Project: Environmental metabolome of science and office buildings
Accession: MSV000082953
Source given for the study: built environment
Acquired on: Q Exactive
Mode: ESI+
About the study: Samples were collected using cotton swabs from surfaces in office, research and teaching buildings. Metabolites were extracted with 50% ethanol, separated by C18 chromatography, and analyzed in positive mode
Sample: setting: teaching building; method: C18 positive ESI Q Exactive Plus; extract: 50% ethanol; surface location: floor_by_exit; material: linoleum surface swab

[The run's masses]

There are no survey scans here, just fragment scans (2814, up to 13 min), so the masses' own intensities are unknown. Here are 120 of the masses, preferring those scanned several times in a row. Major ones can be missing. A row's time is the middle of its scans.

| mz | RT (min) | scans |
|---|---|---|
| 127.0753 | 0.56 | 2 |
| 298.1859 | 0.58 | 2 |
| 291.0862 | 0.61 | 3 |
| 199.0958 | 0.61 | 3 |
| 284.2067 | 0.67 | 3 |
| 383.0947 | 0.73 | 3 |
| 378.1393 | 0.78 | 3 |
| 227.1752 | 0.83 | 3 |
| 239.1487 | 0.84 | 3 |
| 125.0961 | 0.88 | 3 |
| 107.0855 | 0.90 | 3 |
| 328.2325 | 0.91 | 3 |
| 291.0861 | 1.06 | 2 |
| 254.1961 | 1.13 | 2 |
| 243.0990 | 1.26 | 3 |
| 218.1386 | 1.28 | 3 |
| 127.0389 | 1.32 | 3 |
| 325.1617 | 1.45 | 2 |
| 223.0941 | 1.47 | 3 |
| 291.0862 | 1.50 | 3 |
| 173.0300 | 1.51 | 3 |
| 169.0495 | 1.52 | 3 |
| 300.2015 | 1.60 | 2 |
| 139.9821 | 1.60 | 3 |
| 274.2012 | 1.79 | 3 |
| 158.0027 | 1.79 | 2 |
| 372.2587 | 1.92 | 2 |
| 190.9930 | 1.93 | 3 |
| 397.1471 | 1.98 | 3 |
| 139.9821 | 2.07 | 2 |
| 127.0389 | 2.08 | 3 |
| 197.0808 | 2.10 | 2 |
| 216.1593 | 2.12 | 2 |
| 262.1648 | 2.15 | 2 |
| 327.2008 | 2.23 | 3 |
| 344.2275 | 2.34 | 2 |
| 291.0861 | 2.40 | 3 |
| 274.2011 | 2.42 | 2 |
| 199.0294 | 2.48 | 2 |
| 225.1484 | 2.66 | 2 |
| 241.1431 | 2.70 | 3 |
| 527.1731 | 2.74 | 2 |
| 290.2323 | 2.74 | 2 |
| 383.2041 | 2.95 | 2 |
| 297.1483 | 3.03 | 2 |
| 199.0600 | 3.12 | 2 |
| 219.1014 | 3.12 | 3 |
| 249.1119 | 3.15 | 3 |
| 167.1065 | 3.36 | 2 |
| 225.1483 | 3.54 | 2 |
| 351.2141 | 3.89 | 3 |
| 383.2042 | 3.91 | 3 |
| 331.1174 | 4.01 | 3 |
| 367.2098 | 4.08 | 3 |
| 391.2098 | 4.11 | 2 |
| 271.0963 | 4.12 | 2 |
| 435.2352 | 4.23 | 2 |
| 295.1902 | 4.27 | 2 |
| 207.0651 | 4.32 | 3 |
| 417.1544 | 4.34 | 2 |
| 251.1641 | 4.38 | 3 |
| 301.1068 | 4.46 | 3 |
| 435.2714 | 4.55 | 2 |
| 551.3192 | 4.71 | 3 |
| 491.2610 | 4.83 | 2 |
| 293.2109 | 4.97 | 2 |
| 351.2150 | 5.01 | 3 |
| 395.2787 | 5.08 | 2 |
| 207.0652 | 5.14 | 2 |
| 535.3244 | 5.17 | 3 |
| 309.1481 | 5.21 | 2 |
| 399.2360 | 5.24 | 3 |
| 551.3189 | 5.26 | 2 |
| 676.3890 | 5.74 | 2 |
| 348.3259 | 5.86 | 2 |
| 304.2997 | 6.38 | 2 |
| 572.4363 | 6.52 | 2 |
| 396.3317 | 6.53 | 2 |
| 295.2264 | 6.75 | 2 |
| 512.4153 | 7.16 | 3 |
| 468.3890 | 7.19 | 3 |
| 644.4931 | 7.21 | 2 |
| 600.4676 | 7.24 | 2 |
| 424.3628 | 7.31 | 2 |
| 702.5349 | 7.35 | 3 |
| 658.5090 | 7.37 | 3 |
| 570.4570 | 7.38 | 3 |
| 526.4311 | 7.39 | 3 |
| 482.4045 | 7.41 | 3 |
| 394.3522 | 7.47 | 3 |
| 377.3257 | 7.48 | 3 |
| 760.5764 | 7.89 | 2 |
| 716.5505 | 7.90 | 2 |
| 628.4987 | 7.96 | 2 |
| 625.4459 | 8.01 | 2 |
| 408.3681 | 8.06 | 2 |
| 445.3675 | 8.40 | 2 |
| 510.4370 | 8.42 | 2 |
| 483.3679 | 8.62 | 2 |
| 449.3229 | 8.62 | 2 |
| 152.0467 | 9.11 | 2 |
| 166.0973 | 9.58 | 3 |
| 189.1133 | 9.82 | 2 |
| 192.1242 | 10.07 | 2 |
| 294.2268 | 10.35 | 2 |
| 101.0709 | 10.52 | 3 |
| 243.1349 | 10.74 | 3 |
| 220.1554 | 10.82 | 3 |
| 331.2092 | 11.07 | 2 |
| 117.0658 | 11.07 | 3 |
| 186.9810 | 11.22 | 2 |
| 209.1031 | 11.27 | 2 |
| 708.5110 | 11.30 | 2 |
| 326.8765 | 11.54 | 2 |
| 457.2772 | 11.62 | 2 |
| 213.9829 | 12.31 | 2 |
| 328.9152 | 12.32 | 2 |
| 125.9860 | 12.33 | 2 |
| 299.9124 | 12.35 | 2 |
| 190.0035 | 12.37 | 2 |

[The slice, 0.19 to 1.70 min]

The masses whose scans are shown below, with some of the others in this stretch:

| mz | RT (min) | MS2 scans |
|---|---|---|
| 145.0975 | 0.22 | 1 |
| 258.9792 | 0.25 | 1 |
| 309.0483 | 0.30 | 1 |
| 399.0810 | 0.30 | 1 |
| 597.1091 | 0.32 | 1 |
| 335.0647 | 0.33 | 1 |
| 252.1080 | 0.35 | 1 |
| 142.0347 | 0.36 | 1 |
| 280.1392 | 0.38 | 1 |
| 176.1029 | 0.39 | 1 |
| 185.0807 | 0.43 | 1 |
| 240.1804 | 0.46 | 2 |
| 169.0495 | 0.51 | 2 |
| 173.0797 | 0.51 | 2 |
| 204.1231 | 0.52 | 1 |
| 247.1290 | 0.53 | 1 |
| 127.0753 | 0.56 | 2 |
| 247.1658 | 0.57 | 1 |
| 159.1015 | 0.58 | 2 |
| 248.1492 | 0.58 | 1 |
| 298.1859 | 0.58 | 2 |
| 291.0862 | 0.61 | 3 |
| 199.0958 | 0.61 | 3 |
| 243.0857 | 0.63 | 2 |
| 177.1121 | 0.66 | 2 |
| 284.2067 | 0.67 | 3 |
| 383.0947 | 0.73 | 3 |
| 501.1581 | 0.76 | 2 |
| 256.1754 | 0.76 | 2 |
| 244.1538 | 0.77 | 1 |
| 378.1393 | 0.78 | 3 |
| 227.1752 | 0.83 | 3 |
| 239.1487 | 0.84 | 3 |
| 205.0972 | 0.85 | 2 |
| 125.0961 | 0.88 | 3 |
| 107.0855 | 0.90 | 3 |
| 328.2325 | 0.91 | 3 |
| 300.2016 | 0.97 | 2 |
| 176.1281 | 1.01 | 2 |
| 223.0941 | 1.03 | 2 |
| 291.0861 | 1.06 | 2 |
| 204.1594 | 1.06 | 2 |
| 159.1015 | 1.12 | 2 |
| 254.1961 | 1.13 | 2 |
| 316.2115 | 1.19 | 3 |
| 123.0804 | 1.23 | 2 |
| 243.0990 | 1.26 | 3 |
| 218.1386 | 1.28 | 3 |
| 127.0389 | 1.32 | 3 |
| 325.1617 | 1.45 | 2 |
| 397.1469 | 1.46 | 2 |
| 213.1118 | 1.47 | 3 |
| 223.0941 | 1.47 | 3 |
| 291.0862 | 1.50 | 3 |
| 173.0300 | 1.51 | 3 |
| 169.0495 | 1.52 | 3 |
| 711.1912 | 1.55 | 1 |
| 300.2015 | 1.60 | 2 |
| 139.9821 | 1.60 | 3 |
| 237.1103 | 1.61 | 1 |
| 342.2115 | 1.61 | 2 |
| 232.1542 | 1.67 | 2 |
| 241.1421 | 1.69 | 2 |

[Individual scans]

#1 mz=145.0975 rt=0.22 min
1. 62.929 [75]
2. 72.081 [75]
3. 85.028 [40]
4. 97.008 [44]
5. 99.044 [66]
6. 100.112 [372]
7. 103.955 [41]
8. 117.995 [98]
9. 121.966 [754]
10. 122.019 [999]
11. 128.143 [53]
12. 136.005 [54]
Composition C6H13N2O2+; not identified further. A better scan would help confirm this. Much of the strong signal is not assigned to this ion.

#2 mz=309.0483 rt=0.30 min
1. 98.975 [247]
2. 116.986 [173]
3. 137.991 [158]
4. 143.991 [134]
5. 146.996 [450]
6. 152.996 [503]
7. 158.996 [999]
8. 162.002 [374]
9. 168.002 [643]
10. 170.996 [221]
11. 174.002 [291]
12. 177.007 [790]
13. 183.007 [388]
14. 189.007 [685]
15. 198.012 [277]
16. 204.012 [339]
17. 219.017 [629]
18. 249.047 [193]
Neutral losses: C5H8O4 to 177.007, C6H10O5 to 146.996.

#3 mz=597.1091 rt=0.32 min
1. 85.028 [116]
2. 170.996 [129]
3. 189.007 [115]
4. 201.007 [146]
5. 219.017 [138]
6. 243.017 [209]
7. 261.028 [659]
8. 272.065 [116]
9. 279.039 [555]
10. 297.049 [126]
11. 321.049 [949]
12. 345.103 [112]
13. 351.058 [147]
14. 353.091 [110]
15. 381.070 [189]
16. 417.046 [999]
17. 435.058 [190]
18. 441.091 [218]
Neutral losses: C6H10O5 to 435.058, C6H12O6 to 417.046. Fragments with one fitting formula: 85.028 C4H5O2+.

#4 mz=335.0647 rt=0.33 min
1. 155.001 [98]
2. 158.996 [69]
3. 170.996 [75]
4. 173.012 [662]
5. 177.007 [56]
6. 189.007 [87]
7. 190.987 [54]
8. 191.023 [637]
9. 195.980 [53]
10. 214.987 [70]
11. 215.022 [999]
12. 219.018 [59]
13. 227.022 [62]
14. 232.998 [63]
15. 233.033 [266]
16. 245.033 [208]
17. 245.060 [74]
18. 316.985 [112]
Neutral losses: C6H10O5 to 173.012.

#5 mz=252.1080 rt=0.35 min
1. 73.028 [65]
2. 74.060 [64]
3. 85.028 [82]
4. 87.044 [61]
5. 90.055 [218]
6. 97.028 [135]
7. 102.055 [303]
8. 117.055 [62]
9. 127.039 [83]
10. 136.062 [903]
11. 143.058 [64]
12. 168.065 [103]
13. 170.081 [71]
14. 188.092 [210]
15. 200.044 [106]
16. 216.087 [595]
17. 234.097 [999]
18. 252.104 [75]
Composition C9H18NO7+; not identified further. This ion alone may not settle the call. (p = 0.97).
Peaks:
- 73.028 C3H5O2+
- 74.060 C3H8NO+
- 85.028 C4H5O2+
- 87.044 C4H7O2+
- 90.055 C3H8NO2+
- 97.028 C5H5O2+
- 102.055 C4H8NO2+
- 117.055 C5H9O3+
- 127.039 C6H7O3+
- 168.065 C8H10NO3+
- 170.081 C8H12NO3+
- 188.092 C8H14NO4+ (CH2O2 + H2O lost)
- 216.087 C9H14NO5+ (2 H2O lost)
- 234.097 C9H16NO6+ (H2O lost)

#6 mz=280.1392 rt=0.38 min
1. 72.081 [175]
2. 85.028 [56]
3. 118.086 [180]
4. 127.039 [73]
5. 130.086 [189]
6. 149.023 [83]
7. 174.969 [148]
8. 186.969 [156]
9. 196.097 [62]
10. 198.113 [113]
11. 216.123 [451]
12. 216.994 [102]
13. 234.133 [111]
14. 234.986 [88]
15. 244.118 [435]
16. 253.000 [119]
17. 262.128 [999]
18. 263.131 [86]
C11H22NO7+; most likely C11H21NO7 as [M+H]+. No structure assigned. (p = 0.97). Likely class: Carboxylic acids and derivatives.
Peaks:
- 72.081 C4H10N+
- 85.028 C4H5O2+
- 118.086 C5H12NO2+
- 127.039 C6H7O3+
- 130.086 C6H12NO2+
- 149.023 C8H5O3+
- 196.097 C10H14NO3+
- 198.113 C10H16NO3+
- 216.123 C10H18NO4+ (CH2O2 + H2O lost)
- 234.133 C10H20NO5+ (CH2O2 lost)
- 244.118 C11H18NO5+ (2 H2O lost)
- 262.128 C11H20NO6+ (H2O lost)
Candidates for C11H21NO7 [M+H]+, with the chance of each:
- N-(1-Deoxy-1-fructosyl)valine, CC(C)C(NCC1(O)OC(CO)C(O)C1O)C(=O)O 15%
- CC(C)C(NCC(=O)C(O)C(O)C(O)CO)C(=O)O 8%
- N-(1-deoxy-fructopyranos-1-yl)-valine betaine, CC(C)C(NCC1(O)OCC(O)C(O)C1O)C(=O)O 7%
- other 70%

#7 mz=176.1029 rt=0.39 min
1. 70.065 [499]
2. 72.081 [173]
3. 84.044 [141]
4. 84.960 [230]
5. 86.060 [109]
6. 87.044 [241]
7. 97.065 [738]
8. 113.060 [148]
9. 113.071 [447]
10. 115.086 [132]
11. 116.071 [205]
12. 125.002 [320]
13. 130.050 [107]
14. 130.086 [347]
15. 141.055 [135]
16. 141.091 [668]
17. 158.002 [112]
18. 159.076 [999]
Composition C6H14N3O3+; not identified further. (p = 1.00).
Peaks:
- 70.065 C4H8N+
- 72.081 C4H10N+
- 84.044 C4H6NO+ (C2H8N2O2 lost)
- 86.060 C4H8NO+ (C2H6N2O2 lost)
- 87.044 C4H7O2+ (C2H7N3O lost)
- 113.071 C5H9N2O+ (CH5NO2 lost)
- 115.086 C5H11N2O+ (CH3NO2 lost)
- 116.071 C5H10NO2+ (CH4N2O lost)
- 130.050 C5H8NO3+ (CH6N2 lost)
- 159.076 C6H11N2O3+ (NH3 lost)

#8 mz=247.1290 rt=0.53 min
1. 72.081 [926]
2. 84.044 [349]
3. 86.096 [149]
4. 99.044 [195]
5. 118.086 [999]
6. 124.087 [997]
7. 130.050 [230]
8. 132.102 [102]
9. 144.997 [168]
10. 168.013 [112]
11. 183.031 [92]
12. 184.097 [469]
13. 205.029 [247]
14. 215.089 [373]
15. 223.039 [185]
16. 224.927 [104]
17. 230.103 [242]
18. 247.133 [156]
C10H19N2O5+; most likely C10H18N2O5 as [M+H]+. No structure assigned. (p = 0.97). Likely class: Carboxylic acids and derivatives.
Peaks:
- 72.081 C4H10N+
- 84.044 C4H6NO+
- 86.096 C5H12N+
- 99.044 C5H7O2+
- 118.086 C5H12NO2+
- 130.050 C5H8NO3+
- 132.102 C6H14NO2+
- 184.097 C9H14NO3+ (CH5NO2 lost)
- 230.103 C10H16NO5+ (NH3 lost)
Candidates for C10H18N2O5 [M+H]+, with the chance of each:
- gamma-glutamylvaline, CC(C)C(NC(=O)CCC(N)C(=O)O)C(=O)O 19%
- 2-amino-5-[[(1S)-1-carboxybutyl]amino]-5-oxopentanoic acid, CCCC(NC(=O)CCC(N)C(=O)O)C(=O)O 8%
- other 73%

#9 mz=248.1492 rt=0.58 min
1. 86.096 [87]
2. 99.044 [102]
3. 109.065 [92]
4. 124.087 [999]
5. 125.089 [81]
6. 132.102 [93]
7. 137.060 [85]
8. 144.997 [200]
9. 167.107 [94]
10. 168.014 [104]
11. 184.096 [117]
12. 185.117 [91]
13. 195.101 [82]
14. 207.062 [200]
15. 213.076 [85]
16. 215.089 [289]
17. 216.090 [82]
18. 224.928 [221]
Composition C11H22NO5+; not identified further. A better scan would help confirm this.

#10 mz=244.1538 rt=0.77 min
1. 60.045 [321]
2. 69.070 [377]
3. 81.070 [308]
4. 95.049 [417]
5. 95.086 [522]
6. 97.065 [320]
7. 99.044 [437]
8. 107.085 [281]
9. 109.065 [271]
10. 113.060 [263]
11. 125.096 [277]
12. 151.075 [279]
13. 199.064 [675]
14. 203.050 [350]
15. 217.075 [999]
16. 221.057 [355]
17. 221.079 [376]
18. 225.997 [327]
Fragments with one fitting formula: 125.096 C8H13O+, 113.060 C6H9O2+, 109.065 C7H9O+, 107.085 C8H11+, 99.044 C5H7O2+, 97.065 C6H9O+, 95.086 C7H11+, 95.049 C6H7O+, 81.070 C6H9+, 69.070 C5H9+, 60.045 C2H6NO+.

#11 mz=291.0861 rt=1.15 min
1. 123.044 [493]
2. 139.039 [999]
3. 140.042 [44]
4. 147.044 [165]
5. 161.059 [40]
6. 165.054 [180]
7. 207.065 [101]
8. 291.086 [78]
Level 2: epicatechin | C15H14O6 | [M+H]+ | c1(C2Oc3cc(O)cc(O)c3CC2O)ccc(O)c(O)c1 The isomer 3`,4,4`,5,7-Pentahydroxyflavan (Oc1cc(O)c2c(c1)OC(c1ccc(O)c(O)c1)CC2O) fits about as well.
Peaks:
- 123.044 C7H7O2+
- 139.039 C7H7O3+
- 147.044 C9H7O2+
- 161.059 C10H9O2+
- 165.054 C9H9O3+
- 207.065 C11H11O4+ (C4H4O2 lost)
- 291.086 C15H15O6+ (precursor)

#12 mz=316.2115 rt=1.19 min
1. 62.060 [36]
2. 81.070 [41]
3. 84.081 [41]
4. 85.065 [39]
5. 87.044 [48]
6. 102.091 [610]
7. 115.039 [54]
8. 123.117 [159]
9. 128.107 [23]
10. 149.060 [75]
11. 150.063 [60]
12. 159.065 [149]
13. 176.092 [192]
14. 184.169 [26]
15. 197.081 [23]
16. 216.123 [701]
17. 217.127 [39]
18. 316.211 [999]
C16H30NO5+; most likely C16H29NO5 as [M+H]+. No structure assigned. (p = 0.98).
Peaks:
- 62.060 C2H8NO+
- 81.070 C6H9+
- 84.081 C5H10N+
- 85.065 C5H9O+
- 87.044 C4H7O2+
- 102.091 C5H12NO+
- 115.039 C5H7O3+
- 123.117 C9H15+
- 149.060 C9H9O2+
- 159.065 C7H11O4+
- 176.092 C7H14NO4+
- 216.123 C10H18NO4+
- 316.211 C16H30NO5+ (precursor)
Candidates for C16H29NO5 [M+H]+, with the chance of each:
- COC(=O)CCC(=O)OCCN1C(C)(C)CC(O)CC1(C)C 49%
- C=C(CC(=O)OC)OOCCN1C(C)(C)CC(O)CC1(C)C 6%
- COC(=O)CCC(=O)OCCN1C(C)(C)CCC(O)C1(C)C 3%
- other 42%

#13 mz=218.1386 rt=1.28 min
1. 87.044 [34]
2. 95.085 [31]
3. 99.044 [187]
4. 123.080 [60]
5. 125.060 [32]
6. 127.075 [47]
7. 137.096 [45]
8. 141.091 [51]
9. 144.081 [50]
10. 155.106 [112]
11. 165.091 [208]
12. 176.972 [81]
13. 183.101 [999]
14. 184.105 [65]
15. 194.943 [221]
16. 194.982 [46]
Composition C10H20NO4+; not identified further. (p = 1.00).
Peaks:
- 99.044 C5H7O2+
- 123.080 C8H11O+
- 127.075 C7H11O2+ (C3H9NO2 lost)
- 137.096 C9H13O+
- 141.091 C8H13O2+ (C2H7NO2 lost)
- 155.106 C9H15O2+ (CH5NO2 lost)
- 165.091 C10H13O2+ (2 H2O + NH3 lost)
- 183.101 C10H15O3+ (H2O + NH3 lost)

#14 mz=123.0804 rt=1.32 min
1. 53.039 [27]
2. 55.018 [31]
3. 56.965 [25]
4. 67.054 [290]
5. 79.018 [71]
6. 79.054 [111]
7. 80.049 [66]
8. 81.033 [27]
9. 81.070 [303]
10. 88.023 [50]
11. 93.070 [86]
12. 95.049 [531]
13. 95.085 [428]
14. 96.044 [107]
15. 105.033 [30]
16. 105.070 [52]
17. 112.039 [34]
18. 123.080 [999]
Composition C8H11O+; not identified further. (p = 1.00).
Peaks:
- 53.039 C4H5+ (C4H6O lost)
- 55.018 C3H3O+ (C5H8 lost)
- 67.054 C5H7+ (C3H4O lost)
- 79.018 C5H3O+ (C3H8 lost)
- 79.054 C6H7+ (C2H4O lost)
- 81.033 C5H5O+ (C3H6 lost)
- 81.070 C6H9+ (C2H2O lost)
- 93.070 C7H9+ (CH2O lost)
- 95.049 C6H7O+ (C2H4 lost)
- 95.085 C7H11+ (CO lost)
- 105.070 C8H9+ (H2O lost)
- 123.080 C8H11O+ (precursor)

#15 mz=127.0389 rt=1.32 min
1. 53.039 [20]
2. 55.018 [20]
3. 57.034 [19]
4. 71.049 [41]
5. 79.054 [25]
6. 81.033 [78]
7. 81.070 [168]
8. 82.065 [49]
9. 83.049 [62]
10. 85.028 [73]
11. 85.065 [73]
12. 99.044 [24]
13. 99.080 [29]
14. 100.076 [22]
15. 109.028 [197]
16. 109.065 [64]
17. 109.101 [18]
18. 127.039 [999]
Composition C6H7O3+; not identified further. (p = 1.00).
Peaks:
- 53.039 C4H5+ (C2H2O3 lost)
- 55.018 C3H3O+ (C3H4O2 lost)
- 57.034 C3H5O+ (C3H2O2 lost)
- 71.049 C4H7O+ (C2O2 lost)
- 81.033 C5H5O+ (CH2O2 lost)
- 83.049 C5H7O+ (CO2 lost)
- 85.028 C4H5O2+ (C2H2O lost)
- 99.044 C5H7O2+ (CO lost)
- 109.028 C6H5O2+ (H2O lost)
- 127.039 C6H7O3+ (precursor)

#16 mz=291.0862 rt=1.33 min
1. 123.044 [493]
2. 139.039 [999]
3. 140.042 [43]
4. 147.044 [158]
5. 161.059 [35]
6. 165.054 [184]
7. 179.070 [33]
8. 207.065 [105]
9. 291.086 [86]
Neutral formula C15H14O6 ([M+H]+); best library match epicatechin, SMILES Oc1cc(O)c2c(c1)OC(c1ccc(O)c(O)c1)C(O)C2. The spectrum does not separate it from 3`,4,4`,5,7-Pentahydroxyflavan (Oc1cc(O)c2c(c1)OC(c1ccc(O)c(O)c1)CC2O).
Peaks:
- 123.044 C7H7O2+
- 139.039 C7H7O3+
- 147.044 C9H7O2+
- 161.059 C10H9O2+
- 165.054 C9H9O3+
- 179.070 C10H11O3+
- 207.065 C11H11O4+ (C4H4O2 lost)
- 291.086 C15H15O6+ (precursor)

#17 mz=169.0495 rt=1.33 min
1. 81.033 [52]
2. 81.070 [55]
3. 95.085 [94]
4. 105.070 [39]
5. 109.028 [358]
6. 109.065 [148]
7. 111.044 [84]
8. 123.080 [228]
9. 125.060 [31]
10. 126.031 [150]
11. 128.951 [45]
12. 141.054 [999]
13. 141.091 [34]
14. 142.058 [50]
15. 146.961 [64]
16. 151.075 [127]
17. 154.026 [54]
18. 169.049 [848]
Composition C8H9O4+; not identified further. (p = 1.00).
Peaks:
- 81.033 C5H5O+ (C3H4O3 lost)
- 81.070 C6H9+ (C2O4 lost)
- 109.028 C6H5O2+ (C2H4O2 lost)
- 111.044 C6H7O2+ (C2H2O2 lost)
- 126.031 C6H6O3+•
- 141.054 C7H9O3+ (CO lost)
- 169.049 C8H9O4+ (precursor)

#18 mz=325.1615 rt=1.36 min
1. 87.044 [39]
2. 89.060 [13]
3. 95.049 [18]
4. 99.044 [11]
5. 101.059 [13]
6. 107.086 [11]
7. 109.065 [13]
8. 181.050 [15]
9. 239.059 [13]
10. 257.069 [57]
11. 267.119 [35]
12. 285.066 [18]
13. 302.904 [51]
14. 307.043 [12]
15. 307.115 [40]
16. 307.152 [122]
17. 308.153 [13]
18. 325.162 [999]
C15H26NaO6+; most likely C15H26O6 as [M+Na]+. No structure assigned. (p = 0.92).
Peaks:
- 87.044 C4H7O2+
- 89.060 C4H9O2+
- 95.049 C6H7O+
- 99.044 C5H7O2+
- 101.059 C5H9O2+
- 107.086 C8H11+
- 109.065 C7H9O+
- 267.119 C12H20NaO5+ (C3H6O lost)
- 307.152 C15H24NaO5+ (H2O lost)
- 325.162 C15H26NaO6+ (precursor)

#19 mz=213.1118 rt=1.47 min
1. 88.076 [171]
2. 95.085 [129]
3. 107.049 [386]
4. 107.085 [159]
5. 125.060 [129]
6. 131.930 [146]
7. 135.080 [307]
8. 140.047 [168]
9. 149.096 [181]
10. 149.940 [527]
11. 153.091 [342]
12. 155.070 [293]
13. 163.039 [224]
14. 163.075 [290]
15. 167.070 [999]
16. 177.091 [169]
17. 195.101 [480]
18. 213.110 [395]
C11H17O4+; most likely C11H16O4 as [M+H]+. No structure assigned. (p = 0.97).
Peaks:
- 95.085 C7H11+
- 107.049 C7H7O+
- 107.085 C8H11+
- 125.060 C7H9O2+ (C4H8O2 lost)
- 135.080 C9H11O+ (C2H6O3 lost)
- 140.047 C7H8O3+•
- 149.096 C10H13O+ (CH2O2 + H2O lost)
- 153.091 C9H13O2+ (C2H4O2 lost)
- 155.070 C8H11O3+ (C3H6O lost)
- 163.075 C10H11O2+
- 167.070 C9H11O3+ (C2H6O lost)
- 177.091 C11H13O2+ (2 H2O lost)
- 195.101 C11H15O3+ (H2O lost)
- 213.110 C11H17O4+ (precursor)

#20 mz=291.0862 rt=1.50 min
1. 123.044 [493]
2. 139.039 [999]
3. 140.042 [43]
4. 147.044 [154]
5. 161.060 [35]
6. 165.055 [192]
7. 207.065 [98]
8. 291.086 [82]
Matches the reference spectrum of epicatechin. Formula C15H14O6, ion [M+H]+, structure Oc1cc(O)c2c(c1)OC(c1ccc(O)c(O)c1)C(O)C2. The isomer 3`,4,4`,5,7-Pentahydroxyflavan (Oc1cc(O)c2c(c1)OC(c1ccc(O)c(O)c1)CC2O) fits about as well.
Peaks:
- 123.044 C7H7O2+
- 139.039 C7H7O3+
- 147.044 C9H7O2+
- 161.060 C10H9O2+
- 165.055 C9H9O3+
- 207.065 C11H11O4+ (C4H4O2 lost)
- 291.086 C15H15O6+ (precursor)

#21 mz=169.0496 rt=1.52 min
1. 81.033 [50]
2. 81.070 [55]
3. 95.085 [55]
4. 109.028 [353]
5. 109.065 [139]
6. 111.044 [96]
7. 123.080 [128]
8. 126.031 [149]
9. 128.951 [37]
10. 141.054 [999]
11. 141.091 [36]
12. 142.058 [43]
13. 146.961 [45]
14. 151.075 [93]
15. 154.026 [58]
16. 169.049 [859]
Composition C8H9O4+; not identified further. (p = 1.00).
Peaks:
- 81.033 C5H5O+ (C3H4O3 lost)
- 81.070 C6H9+ (C2O4 lost)
- 109.028 C6H5O2+ (C2H4O2 lost)
- 111.044 C6H7O2+ (C2H2O2 lost)
- 126.031 C6H6O3+•
- 141.054 C7H9O3+ (CO lost)
- 169.049 C8H9O4+ (precursor)

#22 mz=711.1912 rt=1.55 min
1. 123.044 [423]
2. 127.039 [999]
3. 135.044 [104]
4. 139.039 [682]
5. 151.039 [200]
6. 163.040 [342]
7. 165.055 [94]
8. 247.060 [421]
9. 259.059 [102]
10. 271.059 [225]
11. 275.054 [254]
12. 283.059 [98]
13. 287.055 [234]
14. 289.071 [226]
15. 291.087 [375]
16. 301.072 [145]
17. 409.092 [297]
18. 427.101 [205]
C35H35O16+; most likely C35H34O16 as [M+H]+. No structure assigned. (p = 0.97). Likely class: Flavonoids.
Peaks:
- 123.044 C7H7O2+
- 127.039 C6H7O3+
- 135.044 C8H7O2+
- 139.039 C7H7O3+
- 151.039 C8H7O3+
- 163.040 C9H7O3+
- 165.055 C9H9O3+
- 247.060 C13H11O5+
- 259.059 C14H11O5+
- 271.059 C15H11O5+
- 275.054 C14H11O6+
- 283.059 C16H11O5+
- 287.055 C15H11O6+
- 289.071 C15H13O6+
- 291.087 C15H15O6+
- 409.092 C22H17O8+
- 427.101 C22H19O9+
Candidates for C35H34O16 [M+H]+, with the chance of each:
- Oc1cc(O)c2c(c1)OC(c1ccc(O)c(O)c1)C(OC1OCC(O)C(O)C1O)C2c1c(O)cc(O)c2c1OC(c1ccc(O)c(O)c1)C(O)C2 (in silico) 16%
- Oc1cc(O)c2c(c1)OC(c1ccc(O)c(O)c1)C(O)C2c1c(OC2OCC(O)C(O)C2O)cc(O)c2c1OC(c1ccc(O)c(O)c1)C(O)C2 6%
- other 78%

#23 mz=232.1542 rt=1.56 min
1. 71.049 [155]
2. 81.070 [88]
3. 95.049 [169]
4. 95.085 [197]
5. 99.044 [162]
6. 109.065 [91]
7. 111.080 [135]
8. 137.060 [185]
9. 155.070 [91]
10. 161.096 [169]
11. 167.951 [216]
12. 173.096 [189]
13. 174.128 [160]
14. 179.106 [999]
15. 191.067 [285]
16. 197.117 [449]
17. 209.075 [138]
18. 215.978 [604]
C11H22NO4+; most likely C11H18O4 as [M+NH4]+. No structure assigned. (p = 0.92).
Peaks:
- 71.049 C4H7O+
- 81.070 C6H9+
- 95.049 C6H7O+
- 95.085 C7H11+
- 99.044 C5H7O2+
- 109.065 C7H9O+
- 111.080 C7H11O+
- 137.060 C8H9O2+
- 155.070 C8H11O3+
- 161.096 C11H13O+
- 179.106 C11H15O2+ (2 H2O + NH3 lost)
- 197.117 C11H17O3+ (H2O + NH3 lost)

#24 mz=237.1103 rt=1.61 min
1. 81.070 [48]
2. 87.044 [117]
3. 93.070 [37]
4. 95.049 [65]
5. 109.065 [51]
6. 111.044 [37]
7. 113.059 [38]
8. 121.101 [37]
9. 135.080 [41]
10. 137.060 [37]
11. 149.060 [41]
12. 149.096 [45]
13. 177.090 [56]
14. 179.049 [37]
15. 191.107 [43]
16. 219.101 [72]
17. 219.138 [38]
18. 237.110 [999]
Appears at about the same time as scan 23, and the two masses fit one molecule, C11H18O4, as [M+NH4]+ there and [M+Na]+ here. Without that clue: Neutral losses: C2H4O2 to 177.090. Fragments with one fitting formula: 149.096 C10H13O+, 137.060 C8H9O2+, 135.080 C9H11O+, 121.101 C9H13+, 113.059 C6H9O2+, 111.044 C6H7O2+, 109.065 C7H9O+, 95.049 C6H7O+, 93.070 C7H9+, 87.044 C4H7O2+, 81.070 C6H9+.

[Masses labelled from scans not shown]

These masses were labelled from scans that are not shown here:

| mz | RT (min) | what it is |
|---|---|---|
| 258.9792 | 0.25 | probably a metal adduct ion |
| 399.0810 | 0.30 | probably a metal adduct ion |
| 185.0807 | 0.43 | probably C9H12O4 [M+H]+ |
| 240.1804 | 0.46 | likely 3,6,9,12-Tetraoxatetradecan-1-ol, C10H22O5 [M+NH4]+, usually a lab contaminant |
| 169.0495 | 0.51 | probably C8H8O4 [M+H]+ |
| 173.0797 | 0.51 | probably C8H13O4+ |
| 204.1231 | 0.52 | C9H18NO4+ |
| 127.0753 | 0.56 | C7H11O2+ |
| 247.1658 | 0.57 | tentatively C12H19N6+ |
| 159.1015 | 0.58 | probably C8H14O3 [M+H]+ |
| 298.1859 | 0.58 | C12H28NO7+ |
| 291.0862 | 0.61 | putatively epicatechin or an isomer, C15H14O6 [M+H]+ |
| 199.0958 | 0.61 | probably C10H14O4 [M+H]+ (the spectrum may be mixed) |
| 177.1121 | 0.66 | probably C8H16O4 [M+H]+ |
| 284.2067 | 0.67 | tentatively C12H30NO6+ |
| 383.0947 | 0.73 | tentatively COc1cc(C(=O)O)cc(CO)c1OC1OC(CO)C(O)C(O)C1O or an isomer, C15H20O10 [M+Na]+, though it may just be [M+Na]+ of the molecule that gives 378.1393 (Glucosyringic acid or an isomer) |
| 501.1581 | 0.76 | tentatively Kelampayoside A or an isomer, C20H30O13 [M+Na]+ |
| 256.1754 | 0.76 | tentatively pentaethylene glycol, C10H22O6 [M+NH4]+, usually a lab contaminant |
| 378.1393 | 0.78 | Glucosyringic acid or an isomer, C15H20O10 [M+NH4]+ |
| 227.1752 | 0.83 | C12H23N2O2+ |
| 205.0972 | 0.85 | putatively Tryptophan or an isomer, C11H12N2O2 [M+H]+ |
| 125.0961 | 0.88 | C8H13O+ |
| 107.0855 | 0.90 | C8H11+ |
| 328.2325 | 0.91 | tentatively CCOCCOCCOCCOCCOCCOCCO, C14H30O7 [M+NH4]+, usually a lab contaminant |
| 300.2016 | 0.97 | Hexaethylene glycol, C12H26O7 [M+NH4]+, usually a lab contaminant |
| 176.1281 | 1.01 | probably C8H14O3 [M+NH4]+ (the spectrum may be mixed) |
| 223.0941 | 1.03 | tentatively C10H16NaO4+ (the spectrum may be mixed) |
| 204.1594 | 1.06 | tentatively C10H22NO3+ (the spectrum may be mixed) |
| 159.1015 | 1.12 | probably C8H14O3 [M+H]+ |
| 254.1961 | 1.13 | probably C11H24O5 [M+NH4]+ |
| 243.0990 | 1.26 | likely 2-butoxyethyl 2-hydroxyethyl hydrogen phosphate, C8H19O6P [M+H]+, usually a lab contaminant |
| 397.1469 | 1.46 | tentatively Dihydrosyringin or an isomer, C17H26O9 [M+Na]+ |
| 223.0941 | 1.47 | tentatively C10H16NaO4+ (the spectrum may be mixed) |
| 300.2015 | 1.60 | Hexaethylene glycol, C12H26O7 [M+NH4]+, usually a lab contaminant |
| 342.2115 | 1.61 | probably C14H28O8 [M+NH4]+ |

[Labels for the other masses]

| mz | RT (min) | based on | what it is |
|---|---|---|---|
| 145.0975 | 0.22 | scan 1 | probably C6H13N2O2+ (the spectrum may be mixed) |
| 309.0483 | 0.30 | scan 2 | unknown |
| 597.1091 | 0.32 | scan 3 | unknown |
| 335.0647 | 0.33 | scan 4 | unknown |
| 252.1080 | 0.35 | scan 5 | probably C9H18NO7+ |
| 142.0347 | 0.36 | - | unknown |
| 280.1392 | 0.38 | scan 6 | probably C11H21NO7 [M+H]+ |
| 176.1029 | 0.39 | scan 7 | C6H14N3O3+ |
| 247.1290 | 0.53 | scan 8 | probably C10H18N2O5 [M+H]+ |
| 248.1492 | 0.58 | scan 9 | probably C11H22NO5+ |
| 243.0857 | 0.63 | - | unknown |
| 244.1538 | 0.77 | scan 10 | unknown |
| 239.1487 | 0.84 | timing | probably [M+H]+ of the molecule that gives 256.1754 (tentatively pentaethylene glycol), usually a lab contaminant |
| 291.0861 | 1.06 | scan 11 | putatively epicatechin or an isomer, C15H14O6 [M+H]+ |
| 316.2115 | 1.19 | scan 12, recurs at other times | probably C16H29NO5 [M+H]+ (perhaps background, or a peak's tail) |
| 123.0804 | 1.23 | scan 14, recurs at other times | C8H11O+ (perhaps background, or a peak's tail) |
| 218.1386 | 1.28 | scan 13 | C10H20NO4+ |
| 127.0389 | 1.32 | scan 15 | C6H7O3+ |
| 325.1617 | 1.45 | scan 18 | probably C15H26O6 [M+Na]+ |
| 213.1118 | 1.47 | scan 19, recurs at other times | probably C11H16O4 [M+H]+ (perhaps background, or a peak's tail) |
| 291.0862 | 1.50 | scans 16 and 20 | putatively epicatechin or an isomer, C15H14O6 [M+H]+ |
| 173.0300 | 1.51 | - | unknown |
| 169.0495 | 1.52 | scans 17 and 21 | C8H9O4+ |
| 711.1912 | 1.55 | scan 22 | probably C35H34O16 [M+H]+ |
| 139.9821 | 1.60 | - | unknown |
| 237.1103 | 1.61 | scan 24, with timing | probably [M+Na]+ of the molecule that gives 232.1542 (C11H18O4) |
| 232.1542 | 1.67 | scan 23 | probably C11H18O4 [M+NH4]+ |
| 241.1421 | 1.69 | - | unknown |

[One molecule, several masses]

- At 0.76 min, 2 masses probably come from one molecule, tentatively pentaethylene glycol (C10H22O6), usually a lab contaminant: 256.1754 [M+NH4]+ and 239.1487 [M+H]+.
- At 1.67 min, 2 masses probably come from one molecule, C11H18O4: 232.1542 [M+NH4]+ and 237.1103 [M+Na]+.